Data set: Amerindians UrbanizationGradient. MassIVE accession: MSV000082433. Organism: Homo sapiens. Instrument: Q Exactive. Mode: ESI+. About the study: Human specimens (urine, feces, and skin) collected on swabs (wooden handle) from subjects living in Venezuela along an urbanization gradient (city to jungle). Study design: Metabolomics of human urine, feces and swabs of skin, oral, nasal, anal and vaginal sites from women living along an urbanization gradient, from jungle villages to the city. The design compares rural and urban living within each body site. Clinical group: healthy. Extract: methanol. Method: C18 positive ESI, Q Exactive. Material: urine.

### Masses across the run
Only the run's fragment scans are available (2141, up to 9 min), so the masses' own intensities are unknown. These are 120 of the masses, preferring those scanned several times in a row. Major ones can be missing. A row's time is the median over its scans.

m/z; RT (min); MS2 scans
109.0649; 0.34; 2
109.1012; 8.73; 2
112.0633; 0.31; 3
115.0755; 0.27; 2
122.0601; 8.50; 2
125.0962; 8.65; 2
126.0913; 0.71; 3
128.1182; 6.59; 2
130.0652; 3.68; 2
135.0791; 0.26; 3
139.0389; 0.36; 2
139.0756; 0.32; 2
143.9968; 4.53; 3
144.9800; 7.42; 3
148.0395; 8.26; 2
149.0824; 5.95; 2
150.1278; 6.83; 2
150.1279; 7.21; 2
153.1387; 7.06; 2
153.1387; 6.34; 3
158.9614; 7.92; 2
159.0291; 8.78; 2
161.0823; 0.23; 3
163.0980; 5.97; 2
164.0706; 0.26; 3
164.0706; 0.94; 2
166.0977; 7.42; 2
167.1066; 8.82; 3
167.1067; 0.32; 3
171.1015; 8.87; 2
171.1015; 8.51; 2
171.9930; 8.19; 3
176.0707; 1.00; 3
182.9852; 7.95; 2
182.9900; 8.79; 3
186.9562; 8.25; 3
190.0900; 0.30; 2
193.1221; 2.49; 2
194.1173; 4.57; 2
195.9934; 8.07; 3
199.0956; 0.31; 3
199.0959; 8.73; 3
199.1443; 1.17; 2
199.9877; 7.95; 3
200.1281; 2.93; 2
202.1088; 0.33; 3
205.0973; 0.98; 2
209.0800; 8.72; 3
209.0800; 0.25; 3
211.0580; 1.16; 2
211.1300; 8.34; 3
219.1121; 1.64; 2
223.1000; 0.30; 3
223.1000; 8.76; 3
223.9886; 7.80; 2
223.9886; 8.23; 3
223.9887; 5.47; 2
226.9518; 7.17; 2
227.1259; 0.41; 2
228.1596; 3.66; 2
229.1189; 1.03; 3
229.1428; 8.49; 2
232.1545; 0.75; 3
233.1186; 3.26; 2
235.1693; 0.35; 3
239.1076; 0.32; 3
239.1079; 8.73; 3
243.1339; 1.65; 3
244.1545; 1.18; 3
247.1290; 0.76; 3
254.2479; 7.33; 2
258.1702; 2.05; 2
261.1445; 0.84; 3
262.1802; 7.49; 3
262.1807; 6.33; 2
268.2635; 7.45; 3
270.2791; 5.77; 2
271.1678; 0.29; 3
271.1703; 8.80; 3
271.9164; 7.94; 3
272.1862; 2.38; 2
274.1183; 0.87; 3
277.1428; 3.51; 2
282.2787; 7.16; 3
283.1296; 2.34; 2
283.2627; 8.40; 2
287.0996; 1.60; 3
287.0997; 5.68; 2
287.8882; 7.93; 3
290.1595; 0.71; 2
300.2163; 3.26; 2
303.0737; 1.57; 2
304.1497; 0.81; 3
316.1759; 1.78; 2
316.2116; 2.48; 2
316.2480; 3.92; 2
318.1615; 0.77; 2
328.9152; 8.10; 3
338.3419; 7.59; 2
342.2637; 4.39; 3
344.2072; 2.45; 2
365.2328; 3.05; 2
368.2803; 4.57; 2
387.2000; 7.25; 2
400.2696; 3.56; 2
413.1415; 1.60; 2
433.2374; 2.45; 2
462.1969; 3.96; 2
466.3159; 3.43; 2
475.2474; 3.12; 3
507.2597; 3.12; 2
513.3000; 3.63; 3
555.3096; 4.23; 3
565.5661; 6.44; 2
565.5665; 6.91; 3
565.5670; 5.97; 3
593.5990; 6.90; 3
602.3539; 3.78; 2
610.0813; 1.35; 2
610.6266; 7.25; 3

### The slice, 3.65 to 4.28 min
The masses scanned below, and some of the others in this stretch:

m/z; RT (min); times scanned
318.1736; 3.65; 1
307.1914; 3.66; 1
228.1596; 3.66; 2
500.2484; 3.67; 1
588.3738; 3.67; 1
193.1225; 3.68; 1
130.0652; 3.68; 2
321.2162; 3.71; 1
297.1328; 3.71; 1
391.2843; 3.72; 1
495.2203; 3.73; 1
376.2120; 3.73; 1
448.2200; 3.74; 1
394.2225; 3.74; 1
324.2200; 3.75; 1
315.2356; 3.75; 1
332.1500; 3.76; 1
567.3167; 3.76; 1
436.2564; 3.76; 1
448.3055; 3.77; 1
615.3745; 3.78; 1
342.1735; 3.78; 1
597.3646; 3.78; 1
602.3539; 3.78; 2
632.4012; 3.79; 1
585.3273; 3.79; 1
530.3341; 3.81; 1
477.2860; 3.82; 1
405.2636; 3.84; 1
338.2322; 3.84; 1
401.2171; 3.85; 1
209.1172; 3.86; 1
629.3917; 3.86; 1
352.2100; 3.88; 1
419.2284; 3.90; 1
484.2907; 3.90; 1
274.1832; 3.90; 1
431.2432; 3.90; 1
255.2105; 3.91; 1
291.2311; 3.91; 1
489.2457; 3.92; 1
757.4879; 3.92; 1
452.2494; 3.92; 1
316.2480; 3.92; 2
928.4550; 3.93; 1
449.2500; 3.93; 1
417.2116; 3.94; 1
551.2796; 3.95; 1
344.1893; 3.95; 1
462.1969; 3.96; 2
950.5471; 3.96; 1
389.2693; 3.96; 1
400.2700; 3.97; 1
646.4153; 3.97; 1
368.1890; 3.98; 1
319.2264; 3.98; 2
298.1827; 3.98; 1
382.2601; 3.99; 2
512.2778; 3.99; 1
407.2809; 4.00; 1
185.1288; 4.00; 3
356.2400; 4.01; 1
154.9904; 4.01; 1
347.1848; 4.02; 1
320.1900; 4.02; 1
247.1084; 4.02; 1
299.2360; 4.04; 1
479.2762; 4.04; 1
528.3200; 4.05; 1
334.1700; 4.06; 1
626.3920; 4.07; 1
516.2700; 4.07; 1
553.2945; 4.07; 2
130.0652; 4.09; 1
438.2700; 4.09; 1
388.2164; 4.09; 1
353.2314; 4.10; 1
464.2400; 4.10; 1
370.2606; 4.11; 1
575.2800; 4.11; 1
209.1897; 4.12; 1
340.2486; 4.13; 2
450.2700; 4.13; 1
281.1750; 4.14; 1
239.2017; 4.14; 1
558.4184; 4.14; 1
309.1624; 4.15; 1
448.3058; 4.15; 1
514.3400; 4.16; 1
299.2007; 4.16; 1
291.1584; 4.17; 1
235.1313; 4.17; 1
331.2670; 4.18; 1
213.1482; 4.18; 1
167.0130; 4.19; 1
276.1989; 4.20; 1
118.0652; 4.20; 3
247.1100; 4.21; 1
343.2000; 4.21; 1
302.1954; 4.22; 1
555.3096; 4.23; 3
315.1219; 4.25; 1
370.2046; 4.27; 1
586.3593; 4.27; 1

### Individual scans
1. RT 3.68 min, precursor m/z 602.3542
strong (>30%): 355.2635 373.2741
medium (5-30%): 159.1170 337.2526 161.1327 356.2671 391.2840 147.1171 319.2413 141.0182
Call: The ion is C30H52NO11+.

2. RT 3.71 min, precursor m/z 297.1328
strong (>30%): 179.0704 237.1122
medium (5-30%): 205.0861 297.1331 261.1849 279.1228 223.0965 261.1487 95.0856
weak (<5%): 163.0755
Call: C15H21O6+; most likely C15H20O6 as [M+H]+. No structure assigned. Estimated probability 0.81.
Fragment ions:
  95.0856: C7H11+
  163.0755: C10H11O2+
  179.0704: C10H11O3+
  205.0861: C12H13O3+
  223.0965: C12H15O4+
  237.1122: C13H17O4+
  279.1228: C15H19O5+
  297.1331: C15H21O6+ precursor

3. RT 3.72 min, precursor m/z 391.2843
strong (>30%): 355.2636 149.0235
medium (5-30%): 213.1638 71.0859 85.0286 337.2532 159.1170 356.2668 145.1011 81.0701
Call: The ion is C24H39O4+. Estimated probability 1.00.
Fragment ions:
  71.0859: C5H11+
  81.0701: C6H9+
  85.0286: C4H5O2+
  145.1011: C11H13+
  149.0235: C8H5O3+
  159.1170: C12H15+
  213.1638: C16H21+
  337.2532: C24H33O+
  355.2636: C24H35O2+

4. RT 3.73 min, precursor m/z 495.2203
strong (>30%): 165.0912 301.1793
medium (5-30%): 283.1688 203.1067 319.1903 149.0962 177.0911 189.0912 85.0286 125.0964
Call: The ion is C25H35O10+. Estimated probability 0.94.
Fragment ions:
  85.0286: C4H5O2+
  125.0964: C8H13O+
  149.0962: C10H13O+
  165.0912: C10H13O2+
  177.0911: C11H13O2+
  189.0912: C12H13O2+
  203.1067: C13H15O2+
  283.1688: C19H23O2+
  301.1793: C19H25O3+
  319.1903: C19H27O4+

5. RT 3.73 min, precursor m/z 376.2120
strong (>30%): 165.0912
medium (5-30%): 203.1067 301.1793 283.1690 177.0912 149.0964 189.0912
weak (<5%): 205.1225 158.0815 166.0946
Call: The ion is C21H30NO5+. Estimated probability 0.96.
Fragment ions:
  149.0964: C10H13O+
  158.0815: C7H12NO3+
  165.0912: C10H13O2+
  177.0912: C11H13O2+
  189.0912: C12H13O2+
  203.1067: C13H15O2+
  205.1225: C13H17O2+
  283.1690: C19H23O2+
  301.1793: C19H25O3+

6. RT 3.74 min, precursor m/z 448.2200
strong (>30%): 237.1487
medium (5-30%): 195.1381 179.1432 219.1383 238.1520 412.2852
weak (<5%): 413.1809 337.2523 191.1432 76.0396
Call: C20H34NO10+; most likely C20H30O10 as [M+NH4]+. No structure assigned. Estimated probability 0.84.
Fragment ions:
  179.1432: C12H19O+
  195.1381: C12H19O2+
  219.1383: C14H19O2+
  237.1487: C14H21O3+
  413.1809: C20H29O9+

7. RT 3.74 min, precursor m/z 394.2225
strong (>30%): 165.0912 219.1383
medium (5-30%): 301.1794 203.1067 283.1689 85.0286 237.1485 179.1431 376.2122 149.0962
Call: C21H32NO6+; most likely C21H31NO6 as [M+H]+. No structure assigned. Estimated probability 0.84.
Fragment ions:
  85.0286: C4H5O2+
  149.0962: C10H13O+
  165.0912: C10H13O2+
  179.1431: C12H19O+
  203.1067: C13H15O2+
  219.1383: C14H19O2+
  237.1485: C14H21O3+
  283.1689: C19H23O2+
  301.1794: C19H25O3+
  376.2122: C21H30NO5+

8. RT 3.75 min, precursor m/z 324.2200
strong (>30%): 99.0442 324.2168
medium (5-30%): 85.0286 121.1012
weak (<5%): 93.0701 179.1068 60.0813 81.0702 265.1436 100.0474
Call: Low-mass fragments fit 121.1012 C9H13+, 99.0442 C5H7O2+, 85.0286 C4H5O2+. Tentative formulas, best first: C15H34NO4S+ 0.25. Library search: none.

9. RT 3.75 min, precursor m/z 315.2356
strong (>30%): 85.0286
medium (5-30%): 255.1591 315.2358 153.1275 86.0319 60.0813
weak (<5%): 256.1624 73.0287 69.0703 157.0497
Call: The ion is C17H32NO4+. Estimated probability 0.94. Likely class: Fatty Acyls. What was isolated is the M+1 isotope of that ion.

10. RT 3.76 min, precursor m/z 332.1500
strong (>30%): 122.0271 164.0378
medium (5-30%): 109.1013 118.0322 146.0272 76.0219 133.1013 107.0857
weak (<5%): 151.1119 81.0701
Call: Low-mass fragments fit 133.1013 C10H13+, 109.1013 C8H13+, 107.0857 C8H11+. No formula scored well. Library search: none.

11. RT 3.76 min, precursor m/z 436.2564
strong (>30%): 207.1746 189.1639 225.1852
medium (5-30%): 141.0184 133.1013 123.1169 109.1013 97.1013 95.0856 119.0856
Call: C20H38NO9+; most likely C20H34O9 as [M+NH4]+. No structure assigned. Estimated probability 0.95.
Fragment ions:
  95.0856: C7H11+
  97.1013: C7H13+
  109.1013: C8H13+
  119.0856: C9H11+
  123.1169: C9H15+
  133.1013: C10H13+
  141.0184: C6H5O4+
  189.1639: C14H21+
  207.1746: C14H23O+
  225.1852: C14H25O2+

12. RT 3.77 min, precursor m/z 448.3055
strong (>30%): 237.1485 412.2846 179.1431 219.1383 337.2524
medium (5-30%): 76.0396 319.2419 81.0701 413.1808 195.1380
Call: The ion is C26H42NO5+. Estimated probability 1.00.
Structure candidates for C26H43NO6 [M+H-H2O]+, most likely first:
  glycocholic acid, CC(CCC(=O)NCC(=O)O)C1CCC2C3C(O)CC4CC(O)CCC4(C)C3CC(O)C12C: 0.08
  glycohyocholic acid, CC(CCC(=O)NCC(=O)O)C1CCC2C3C(O)C(O)C4CC(O)CCC4(C)C3CCC12C: 0.08
  none of these: 0.84
Fragment ions:
  76.0396: C2H6NO2+
  81.0701: C6H9+
  179.1431: C12H19O+
  195.1380: C12H19O2+
  219.1383: C14H19O2+
  237.1485: C14H21O3+
  319.2419: C24H31+
  337.2524: C24H33O+
  412.2846: C26H38NO3+

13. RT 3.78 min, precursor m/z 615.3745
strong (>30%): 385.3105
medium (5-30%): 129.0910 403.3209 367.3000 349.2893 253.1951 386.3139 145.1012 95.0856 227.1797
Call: C32H55O11+; most likely C32H54O11 as [M+H]+. No structure assigned. Estimated probability 0.93.
Fragment ions:
  95.0856: C7H11+
  129.0910: C7H13O2+
  145.1012: C11H13+
  227.1797: C17H23+
  253.1951: C19H25+
  385.3105: C26H41O2+
  403.3209: C26H43O3+

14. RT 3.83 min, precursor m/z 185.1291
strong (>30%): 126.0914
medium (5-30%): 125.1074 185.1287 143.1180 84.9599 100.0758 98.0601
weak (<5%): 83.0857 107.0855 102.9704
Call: C9H17N2O2+; most likely C9H16N2O2 as [M+H]+. No structure assigned. Estimated probability 0.79.
Structure candidates for C9H16N2O2 [M+H]+, most likely first:
  N-[3-(2-oxopyrrolidin-1-yl)propyl]acetamide, CC(=O)NCCCN1CCCC1=O: 0.35
  none of these: 0.65
Fragment ions:
  83.0857: C6H11+
  98.0601: C5H8NO+
  100.0758: C5H10NO+
  125.1074: C7H13N2+
  126.0914: C7H12NO+
  143.1180: C7H15N2O+
  185.1287: C9H17N2O2+ precursor

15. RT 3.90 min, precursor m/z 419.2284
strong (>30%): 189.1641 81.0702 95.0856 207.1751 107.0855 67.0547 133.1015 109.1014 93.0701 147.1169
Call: C20H35O9+; most likely C20H34O9 as [M+H]+. No structure assigned. Estimated probability 0.79.
Fragment ions:
  67.0547: C5H7+
  81.0702: C6H9+
  93.0701: C7H9+
  95.0856: C7H11+
  107.0855: C8H11+
  109.1014: C8H13+
  133.1015: C10H13+
  147.1169: C11H15+
  189.1641: C14H21+
  207.1751: C14H23O+

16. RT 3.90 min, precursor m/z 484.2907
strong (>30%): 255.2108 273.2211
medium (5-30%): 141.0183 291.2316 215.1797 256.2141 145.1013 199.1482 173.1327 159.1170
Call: Likely Androsterone glucuronide, CC12CCC3C(CCC4CC(OC5OC(C(=O)O)C(O)C(O)C5O)CCC43C)C1CCC2=O or a close isomer (C25H38O8, [M+NH4]+). Estimated probability 0.75.
Fragment ions:
  141.0183: C6H5O4+
  145.1013: C11H13+
  159.1170: C12H15+
  173.1327: C13H17+
  199.1482: C15H19+
  215.1797: C16H23+
  255.2108: C19H27+
  273.2211: C19H29O+
  291.2316: C19H31O2+

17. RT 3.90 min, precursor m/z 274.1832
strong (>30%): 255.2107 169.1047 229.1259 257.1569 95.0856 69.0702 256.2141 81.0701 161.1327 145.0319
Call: The ion is C14H28NO2S+. Estimated probability 0.93.
Fragment ions:
  69.0702: C5H9+
  81.0701: C6H9+
  95.0856: C7H11+
  145.0319: C6H9O2S+
  161.1327: C12H17+
  169.1047: C10H17S+
  229.1259: C12H21O2S+
  257.1569: C14H25O2S+

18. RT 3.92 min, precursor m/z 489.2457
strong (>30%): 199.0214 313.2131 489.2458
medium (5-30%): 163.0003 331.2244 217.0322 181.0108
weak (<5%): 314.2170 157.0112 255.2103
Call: Comes out with scan 16, and the two masses fit one molecule, C25H38O8, as [M+NH4]+ there and [M+Na]+ here. Likely Androsterone glucuronide, CC12CCC3C(CCC4CC(OC5OC(C(=O)O)C(O)C(O)C5O)CCC43C)C1CCC2=O or a close isomer (C25H38O8, [M+Na]+). Estimated probability 0.90.
Fragment ions:
  163.0003: C6H4NaO4+
  181.0108: C6H6NaO5+
  199.0214: C6H8NaO6+
  217.0322: C6H10NaO7+
  313.2131: C19H30NaO2+
  331.2244: C19H32NaO3+
  489.2458: C25H38NaO8+ precursor

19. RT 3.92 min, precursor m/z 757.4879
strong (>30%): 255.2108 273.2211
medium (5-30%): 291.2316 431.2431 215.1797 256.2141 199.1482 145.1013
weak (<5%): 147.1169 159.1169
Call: Tentative formulas, best first: C44H69O10+ 0.65. Top candidate: [M+H]+ of C44H68O10. If C44H69O10+: peaks explained: 431.2431 C25H35O6+, 291.2316 C19H31O2+, 273.2211 C19H29O+, 255.2108 C19H27+, 215.1797 C16H23+, 199.1482 C15H19+, 159.1169 C12H15+, 147.1169 C11H15+, 145.1013 C11H13+. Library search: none.

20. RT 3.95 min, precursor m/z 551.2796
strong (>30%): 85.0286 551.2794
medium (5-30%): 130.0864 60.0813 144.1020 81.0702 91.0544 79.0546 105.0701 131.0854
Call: Low-mass fragments fit 131.0854 C10H11+, 130.0864 C6H12NO2+, 105.0701 C8H9+, 91.0544 C7H7+, 85.0286 C4H5O2+, 81.0702 C6H9+, 79.0546 C6H7+, 60.0813 C3H10N+. No formula scored well. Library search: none.

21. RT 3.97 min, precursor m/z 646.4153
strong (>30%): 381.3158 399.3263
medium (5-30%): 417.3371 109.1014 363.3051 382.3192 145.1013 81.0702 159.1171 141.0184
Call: C33H60NO11+; most likely C33H56O11 as [M+NH4]+. No structure assigned.

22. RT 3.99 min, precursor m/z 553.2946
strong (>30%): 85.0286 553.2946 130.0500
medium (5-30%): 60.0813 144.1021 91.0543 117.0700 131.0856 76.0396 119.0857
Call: Low-mass fragments fit 144.1021 C7H14NO2+, 131.0856 C10H11+, 130.0500 C5H8NO3+, 119.0857 C9H11+, 117.0700 C9H9+, 91.0543 C7H7+, 85.0286 C4H5O2+, 76.0396 C2H6NO2+, 60.0813 C3H10N+. Tentative formulas, best first: C28H45N2O7S+ 0.21. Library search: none.

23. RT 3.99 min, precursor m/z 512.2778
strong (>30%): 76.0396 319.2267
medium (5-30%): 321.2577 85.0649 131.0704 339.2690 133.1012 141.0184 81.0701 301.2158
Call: Low-mass fragments fit 133.1012 C10H13+, 85.0649 C5H9O+, 81.0701 C6H9+, 76.0396 C2H6NO2+. Tentative formulas, best first: C26H43NO7P+ 0.41. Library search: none.

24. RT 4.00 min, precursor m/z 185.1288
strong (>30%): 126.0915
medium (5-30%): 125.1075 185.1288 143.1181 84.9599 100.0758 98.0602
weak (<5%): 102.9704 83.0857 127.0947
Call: C9H17N2O2+; most likely C9H16N2O2 as [M+H]+. No structure assigned. Estimated probability 0.87.
Structure candidates for C9H16N2O2 [M+H]+, most likely first:
  N-[3-(2-oxopyrrolidin-1-yl)propyl]acetamide, CC(=O)NCCCN1CCCC1=O: 0.43
  none of these: 0.57
Fragment ions:
  98.0602: C5H8NO+
  100.0758: C5H10NO+
  125.1075: C7H13N2+
  126.0915: C7H12NO+
  143.1181: C7H15N2O+
  185.1288: C9H17N2O2+ precursor

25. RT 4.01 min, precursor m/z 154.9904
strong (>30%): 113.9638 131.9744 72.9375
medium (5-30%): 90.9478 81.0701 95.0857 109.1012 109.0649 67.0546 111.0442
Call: Reads as inorganic or metal-containing ion. Estimated probability 0.80.

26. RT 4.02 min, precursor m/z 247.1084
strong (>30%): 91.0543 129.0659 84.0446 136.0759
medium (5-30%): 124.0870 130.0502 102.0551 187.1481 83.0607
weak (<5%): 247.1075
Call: C13H14N2O3, [M+H]+: Antineoplaston A10 or an isomer (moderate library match). O=C1CCC(NC(=O)Cc2ccccc2)C(=O)N1.
Fragment ions:
  83.0607: C4H7N2+
  84.0446: C4H6NO+
  91.0543: C7H7+
  129.0659: C5H9N2O2+
  136.0759: C8H10NO+
  247.1075: C13H15N2O3+ precursor

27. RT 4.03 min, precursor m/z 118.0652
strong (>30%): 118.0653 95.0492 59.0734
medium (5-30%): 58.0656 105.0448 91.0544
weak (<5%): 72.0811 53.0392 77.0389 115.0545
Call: The ion is C8H8N+.

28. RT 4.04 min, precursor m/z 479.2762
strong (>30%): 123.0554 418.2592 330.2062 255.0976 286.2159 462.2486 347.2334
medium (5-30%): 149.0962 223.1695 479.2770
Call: Best ion formula, uncertain: C25H39N2O7+. Estimated probability 0.88.
Fragment ions:
  123.0554: C6H7N2O+
  149.0962: C10H13O+
  223.1695: C14H23O2+
  255.0976: C11H15N2O5+
  286.2159: C19H28NO+
  330.2062: C20H28NO3+
  347.2334: C20H31N2O3+
  418.2592: C24H36NO5+
  462.2486: C25H36NO7+
  479.2770: C25H39N2O7+ precursor

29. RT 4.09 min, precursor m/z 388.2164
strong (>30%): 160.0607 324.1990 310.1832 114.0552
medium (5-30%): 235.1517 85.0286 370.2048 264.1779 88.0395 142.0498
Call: Best ion formula, uncertain: C19H34NO5S+. Another ion of the same compound would help confirm this. Estimated probability 0.57.
Fragment ions:
  85.0286: C4H5O2+
  88.0395: C3H6NO2+
  114.0552: C5H8NO2+
  142.0498: C6H8NO3+
  160.0607: C6H10NO4+
  235.1517: C15H23S+
  264.1779: C16H26NS+
  310.1832: C17H28NO2S+
  324.1990: C18H30NO2S+
  370.2048: C19H32NO4S+

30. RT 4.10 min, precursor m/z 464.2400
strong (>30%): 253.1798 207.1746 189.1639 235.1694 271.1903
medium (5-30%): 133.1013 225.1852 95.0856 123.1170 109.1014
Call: Low-mass fragments fit 133.1013 C10H13+, 123.1170 C9H15+, 109.1014 C8H13+, 95.0856 C7H11+. Tentative formulas, best first: C21H39NO8P+ 0.41; C23H34N3O7+ 0.14. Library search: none.

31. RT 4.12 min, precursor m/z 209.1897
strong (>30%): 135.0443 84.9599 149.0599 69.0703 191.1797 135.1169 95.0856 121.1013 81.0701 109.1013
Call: The ion is C14H25O+. Estimated probability 1.00.
Fragment ions:
  69.0703: C5H9+
  81.0701: C6H9+
  95.0856: C7H11+
  109.1013: C8H13+
  121.1013: C9H13+
  135.1169: C10H15+
  191.1797: C14H23+

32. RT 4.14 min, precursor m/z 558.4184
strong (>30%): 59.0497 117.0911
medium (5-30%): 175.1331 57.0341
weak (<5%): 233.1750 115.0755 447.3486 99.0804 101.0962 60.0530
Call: PPG (9), CC(O)COC(C)COC(C)COC(C)COC(C)COC(C)COC(C)COC(C)COC(C)CO; C27H56O10, [M+NH4]+. No standard was run. Estimated probability 0.97.
Structure candidates for C27H56O10 [M+NH4]+, most likely first:
  PPG (9), CC(O)COC(C)COC(C)COC(C)COC(C)COC(C)COC(C)COC(C)COC(C)CO: 0.97
  none of these: 0.03
Fragment ions:
  57.0341: C3H5O+
  59.0497: C3H7O+
  115.0755: C6H11O2+
  117.0911: C6H13O2+
  175.1331: C9H19O3+
  233.1750: C12H25O4+

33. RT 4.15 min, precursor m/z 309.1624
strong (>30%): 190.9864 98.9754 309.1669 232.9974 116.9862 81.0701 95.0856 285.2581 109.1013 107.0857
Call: Low-mass fragments fit 109.1013 C8H13+, 107.0857 C8H11+, 95.0856 C7H11+, 81.0701 C6H9+. No formula scored well. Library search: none.

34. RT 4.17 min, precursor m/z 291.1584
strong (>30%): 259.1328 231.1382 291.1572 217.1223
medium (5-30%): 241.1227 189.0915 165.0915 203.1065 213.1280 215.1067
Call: Mass differences fit CH4O to 259.1328, C2H4O2 to 231.1382. Tentative formulas, best first: C17H23O4+ 0.78. If C17H23O4+: assigned product ions: 259.1328 C16H19O3+, 241.1227 C16H17O2+, 231.1382 C15H19O2+, 217.1223 C14H17O2+, 215.1067 C14H15O2+, 213.1280 C15H17O+, 203.1065 C13H15O2+, 189.0915 C12H13O2+, 165.0915 C10H13O2+. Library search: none. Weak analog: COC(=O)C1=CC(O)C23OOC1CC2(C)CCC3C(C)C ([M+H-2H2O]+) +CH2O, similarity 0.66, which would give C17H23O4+.

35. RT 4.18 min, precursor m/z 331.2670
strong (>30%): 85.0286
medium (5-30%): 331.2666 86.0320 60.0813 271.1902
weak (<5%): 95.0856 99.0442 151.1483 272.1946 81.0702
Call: Likely the lipid CAR 11:0 (C18H35NO4, [M+H]+). What was isolated is the M+1 isotope of that ion. Estimated probability 0.72.

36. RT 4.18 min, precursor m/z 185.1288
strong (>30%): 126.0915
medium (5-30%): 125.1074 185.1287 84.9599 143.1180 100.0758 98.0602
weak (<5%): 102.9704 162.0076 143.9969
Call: C9H17N2O2+; most likely C9H16N2O2 as [M+H]+. No structure assigned. Estimated probability 0.87.
Structure candidates for C9H16N2O2 [M+H]+, most likely first:
  N-[3-(2-oxopyrrolidin-1-yl)propyl]acetamide, CC(=O)NCCCN1CCCC1=O: 0.51
  none of these: 0.49
Fragment ions:
  98.0602: C5H8NO+
  100.0758: C5H10NO+
  125.1074: C7H13N2+
  126.0915: C7H12NO+
  143.1180: C7H15N2O+
  185.1287: C9H17N2O2+ precursor

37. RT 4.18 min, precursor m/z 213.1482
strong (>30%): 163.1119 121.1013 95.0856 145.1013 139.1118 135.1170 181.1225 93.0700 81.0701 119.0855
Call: C12H21O3+; most likely C12H20O3 as [M+H]+. No structure assigned. Estimated probability 0.87.
Fragment ions:
  81.0701: C6H9+
  93.0700: C7H9+
  95.0856: C7H11+
  119.0855: C9H11+
  121.1013: C9H13+
  135.1170: C10H15+
  139.1118: C9H15O+
  145.1013: C11H13+
  163.1119: C11H15O+
  181.1225: C11H17O2+

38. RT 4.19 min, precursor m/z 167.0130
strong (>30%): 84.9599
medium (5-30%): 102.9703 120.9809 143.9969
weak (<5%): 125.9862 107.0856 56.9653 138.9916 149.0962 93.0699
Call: Reads as inorganic or metal-containing ion. Estimated probability 0.80.

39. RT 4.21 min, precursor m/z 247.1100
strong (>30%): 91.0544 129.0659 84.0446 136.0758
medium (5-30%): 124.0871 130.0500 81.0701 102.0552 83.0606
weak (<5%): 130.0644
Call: Best ion formula, uncertain: C13H20KO2+. Another ion of the same compound would help confirm this. Some main peaks are unassigned, so the spectrum may be mixed.

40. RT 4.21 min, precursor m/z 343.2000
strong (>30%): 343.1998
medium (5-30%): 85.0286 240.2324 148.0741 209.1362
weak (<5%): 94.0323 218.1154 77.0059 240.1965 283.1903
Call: C18H28N2NaO3+; most likely C18H28N2O3 as [M+Na]+. No structure assigned. Another ion of the same compound would help confirm this. Estimated probability 0.80.
Fragment ions:
  85.0286: C4H5O2+
  148.0741: C7H11NNaO+
  218.1154: C11H17NNaO2+
  240.1965: C14H26NO2+
  283.1903: C17H26NNaO+•
  343.1998: C18H28N2NaO3+ precursor

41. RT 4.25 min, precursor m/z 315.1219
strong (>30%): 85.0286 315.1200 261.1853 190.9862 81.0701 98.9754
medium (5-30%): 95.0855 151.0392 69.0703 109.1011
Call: Low-mass fragments fit 109.1011 C8H13+, 95.0855 C7H11+, 85.0286 C4H5O2+, 81.0701 C6H9+, 69.0703 C5H9+. No formula scored well. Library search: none.

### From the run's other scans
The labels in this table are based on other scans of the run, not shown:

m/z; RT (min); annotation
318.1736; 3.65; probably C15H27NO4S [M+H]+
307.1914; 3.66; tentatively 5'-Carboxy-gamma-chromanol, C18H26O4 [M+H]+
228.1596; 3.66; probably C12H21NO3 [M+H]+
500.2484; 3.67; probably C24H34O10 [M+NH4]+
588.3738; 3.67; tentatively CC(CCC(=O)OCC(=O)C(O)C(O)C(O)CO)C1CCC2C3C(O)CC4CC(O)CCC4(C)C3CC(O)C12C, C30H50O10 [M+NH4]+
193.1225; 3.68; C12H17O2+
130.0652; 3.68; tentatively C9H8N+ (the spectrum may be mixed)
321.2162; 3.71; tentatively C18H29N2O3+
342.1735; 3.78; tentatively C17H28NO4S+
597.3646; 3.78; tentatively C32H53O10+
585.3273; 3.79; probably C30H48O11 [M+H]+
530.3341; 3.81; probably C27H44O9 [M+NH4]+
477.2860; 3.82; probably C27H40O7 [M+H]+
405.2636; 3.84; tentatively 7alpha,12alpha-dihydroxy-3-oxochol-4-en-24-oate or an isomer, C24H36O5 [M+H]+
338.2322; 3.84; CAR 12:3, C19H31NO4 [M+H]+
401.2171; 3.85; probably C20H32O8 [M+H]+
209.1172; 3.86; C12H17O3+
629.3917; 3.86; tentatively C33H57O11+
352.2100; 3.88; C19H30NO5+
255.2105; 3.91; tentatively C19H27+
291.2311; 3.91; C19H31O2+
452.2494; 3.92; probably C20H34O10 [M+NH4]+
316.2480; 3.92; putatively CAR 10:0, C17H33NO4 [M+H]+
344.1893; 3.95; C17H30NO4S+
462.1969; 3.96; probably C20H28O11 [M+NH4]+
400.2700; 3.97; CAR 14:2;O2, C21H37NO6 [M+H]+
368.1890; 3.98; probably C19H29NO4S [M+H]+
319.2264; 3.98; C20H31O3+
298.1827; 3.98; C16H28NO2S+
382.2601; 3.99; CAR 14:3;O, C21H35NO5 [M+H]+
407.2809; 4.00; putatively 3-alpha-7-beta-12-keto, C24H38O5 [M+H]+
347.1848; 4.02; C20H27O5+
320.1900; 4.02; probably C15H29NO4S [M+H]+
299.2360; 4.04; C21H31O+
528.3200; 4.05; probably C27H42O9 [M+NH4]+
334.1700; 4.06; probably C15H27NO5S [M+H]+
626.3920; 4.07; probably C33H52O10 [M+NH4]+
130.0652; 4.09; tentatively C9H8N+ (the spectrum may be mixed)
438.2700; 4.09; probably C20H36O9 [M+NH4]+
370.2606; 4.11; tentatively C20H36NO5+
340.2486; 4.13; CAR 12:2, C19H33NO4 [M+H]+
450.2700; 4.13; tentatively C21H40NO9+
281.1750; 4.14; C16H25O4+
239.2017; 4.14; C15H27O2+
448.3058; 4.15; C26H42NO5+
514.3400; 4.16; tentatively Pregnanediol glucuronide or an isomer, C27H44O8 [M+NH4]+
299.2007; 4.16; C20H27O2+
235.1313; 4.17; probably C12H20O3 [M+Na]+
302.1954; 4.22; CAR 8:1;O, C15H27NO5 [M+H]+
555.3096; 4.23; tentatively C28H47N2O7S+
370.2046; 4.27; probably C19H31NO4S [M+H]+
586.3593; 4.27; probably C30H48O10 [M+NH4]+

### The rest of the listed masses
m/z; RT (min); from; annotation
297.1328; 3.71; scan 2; probably C15H20O6 [M+H]+
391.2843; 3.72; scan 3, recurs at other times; C24H39O4+ (perhaps background, or a peak's tail)
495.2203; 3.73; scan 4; C25H35O10+
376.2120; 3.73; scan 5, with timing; probably [M+H-H2O]+ of the molecule that gives 394.2225 (C21H31NO6)
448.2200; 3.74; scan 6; probably C20H30O10 [M+NH4]+
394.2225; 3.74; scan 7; probably C21H31NO6 [M+H]+
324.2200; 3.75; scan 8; unassigned
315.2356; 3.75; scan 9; perhaps an isotope peak of C17H32NO4+
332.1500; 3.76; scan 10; unassigned
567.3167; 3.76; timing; probably [M+H-H2O]+ of the molecule that gives 585.3273 (C30H48O11)
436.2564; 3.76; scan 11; probably C20H34O9 [M+NH4]+
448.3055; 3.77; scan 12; C26H42NO5+
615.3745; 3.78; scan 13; probably C32H54O11 [M+H]+
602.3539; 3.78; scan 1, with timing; probably [M+NH4]+ of the molecule that gives 585.3273 (C30H48O11)
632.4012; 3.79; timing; probably [M+NH4]+ of the molecule that gives 615.3745 (C32H54O11)
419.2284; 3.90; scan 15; probably C20H34O9 [M+H]+
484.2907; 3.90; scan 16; likely Androsterone glucuronide or an isomer, C25H38O8 [M+NH4]+
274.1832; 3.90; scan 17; C14H28NO2S+
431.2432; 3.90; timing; probably [M+H-2H2O]+ of the molecule that gives 484.2907 (likely Androsterone glucuronide or an isomer)
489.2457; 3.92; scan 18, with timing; probably [M+Na]+ of the molecule that gives 484.2907 (likely Androsterone glucuronide or an isomer)
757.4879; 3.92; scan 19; unassigned
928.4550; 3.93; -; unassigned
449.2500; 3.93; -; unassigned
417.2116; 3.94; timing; probably [M+H-H2O]+ of the molecule that gives 452.2494 (C20H34O10)
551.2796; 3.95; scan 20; unassigned
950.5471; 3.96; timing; probably [2M+NH4]+ of the molecule that gives 484.2907 (likely Androsterone glucuronide or an isomer)
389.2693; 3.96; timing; probably [M+H-H2O]+ of the molecule that gives 407.2809 (putatively 3-alpha-7-beta-12-keto)
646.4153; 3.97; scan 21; probably C33H56O11 [M+NH4]+
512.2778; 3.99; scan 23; unassigned
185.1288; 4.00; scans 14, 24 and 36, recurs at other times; probably C9H16N2O2 [M+H]+ (perhaps background, or a peak's tail)
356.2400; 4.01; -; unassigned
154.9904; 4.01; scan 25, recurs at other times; probably an inorganic or metal-containing ion (perhaps background, or a peak's tail)
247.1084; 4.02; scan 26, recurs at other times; tentatively Antineoplaston A10 or an isomer, C13H14N2O3 [M+H]+ (perhaps background, or a peak's tail)
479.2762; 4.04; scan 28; tentatively C25H39N2O7+
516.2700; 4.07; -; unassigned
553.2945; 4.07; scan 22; unassigned
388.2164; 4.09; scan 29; tentatively C19H34NO5S+
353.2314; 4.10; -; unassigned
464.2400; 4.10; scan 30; unassigned
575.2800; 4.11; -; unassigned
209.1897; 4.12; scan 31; C14H25O+
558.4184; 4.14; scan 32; PPG (9), C27H56O10 [M+NH4]+, usually a lab contaminant
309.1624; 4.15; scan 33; unassigned
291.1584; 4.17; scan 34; unassigned
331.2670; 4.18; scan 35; perhaps an isotope peak of C18H36NO4+
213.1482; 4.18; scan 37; probably C12H20O3 [M+H]+
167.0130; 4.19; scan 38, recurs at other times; probably an inorganic or metal-containing ion (perhaps background, or a peak's tail)
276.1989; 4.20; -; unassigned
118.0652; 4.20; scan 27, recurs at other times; probably C8H8N+ (perhaps background, or a peak's tail)
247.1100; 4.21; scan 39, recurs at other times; tentatively C13H20KO2+ (the spectrum may be mixed) (perhaps background, or a peak's tail)
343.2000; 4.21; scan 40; probably C18H28N2O3 [M+Na]+
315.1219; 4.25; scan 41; unassigned

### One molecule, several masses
- At 3.74 min, 2 masses probably come from one molecule, C21H31NO6: 394.2225 [M+H]+ and 376.2120 [M+H-H2O]+.
- At 3.78 min, 2 masses probably come from one molecule, C32H54O11: 615.3745 [M+H]+ and 632.4012 [M+NH4]+.
- At 3.79 min, 3 masses probably come from one molecule, C30H48O11: 585.3273 [M+H]+, 602.3539 [M+NH4]+ and 567.3167 [M+H-H2O]+.
- At 3.90 min, 4 masses probably come from one molecule, likely Androsterone glucuronide or an isomer (C25H38O8): 484.2907 [M+NH4]+, 489.2457 [M+Na]+, 431.2432 [M+H-2H2O]+ and 950.5471 [2M+NH4]+.
- At 3.92 min, 2 masses probably come from one molecule, C20H34O10: 452.2494 [M+NH4]+ and 417.2116 [M+H-H2O]+.
- At 4.00 min, 2 masses probably come from one molecule, putatively 3-alpha-7-beta-12-keto (C24H38O5): 407.2809 [M+H]+ and 389.2693 [M+H-H2O]+.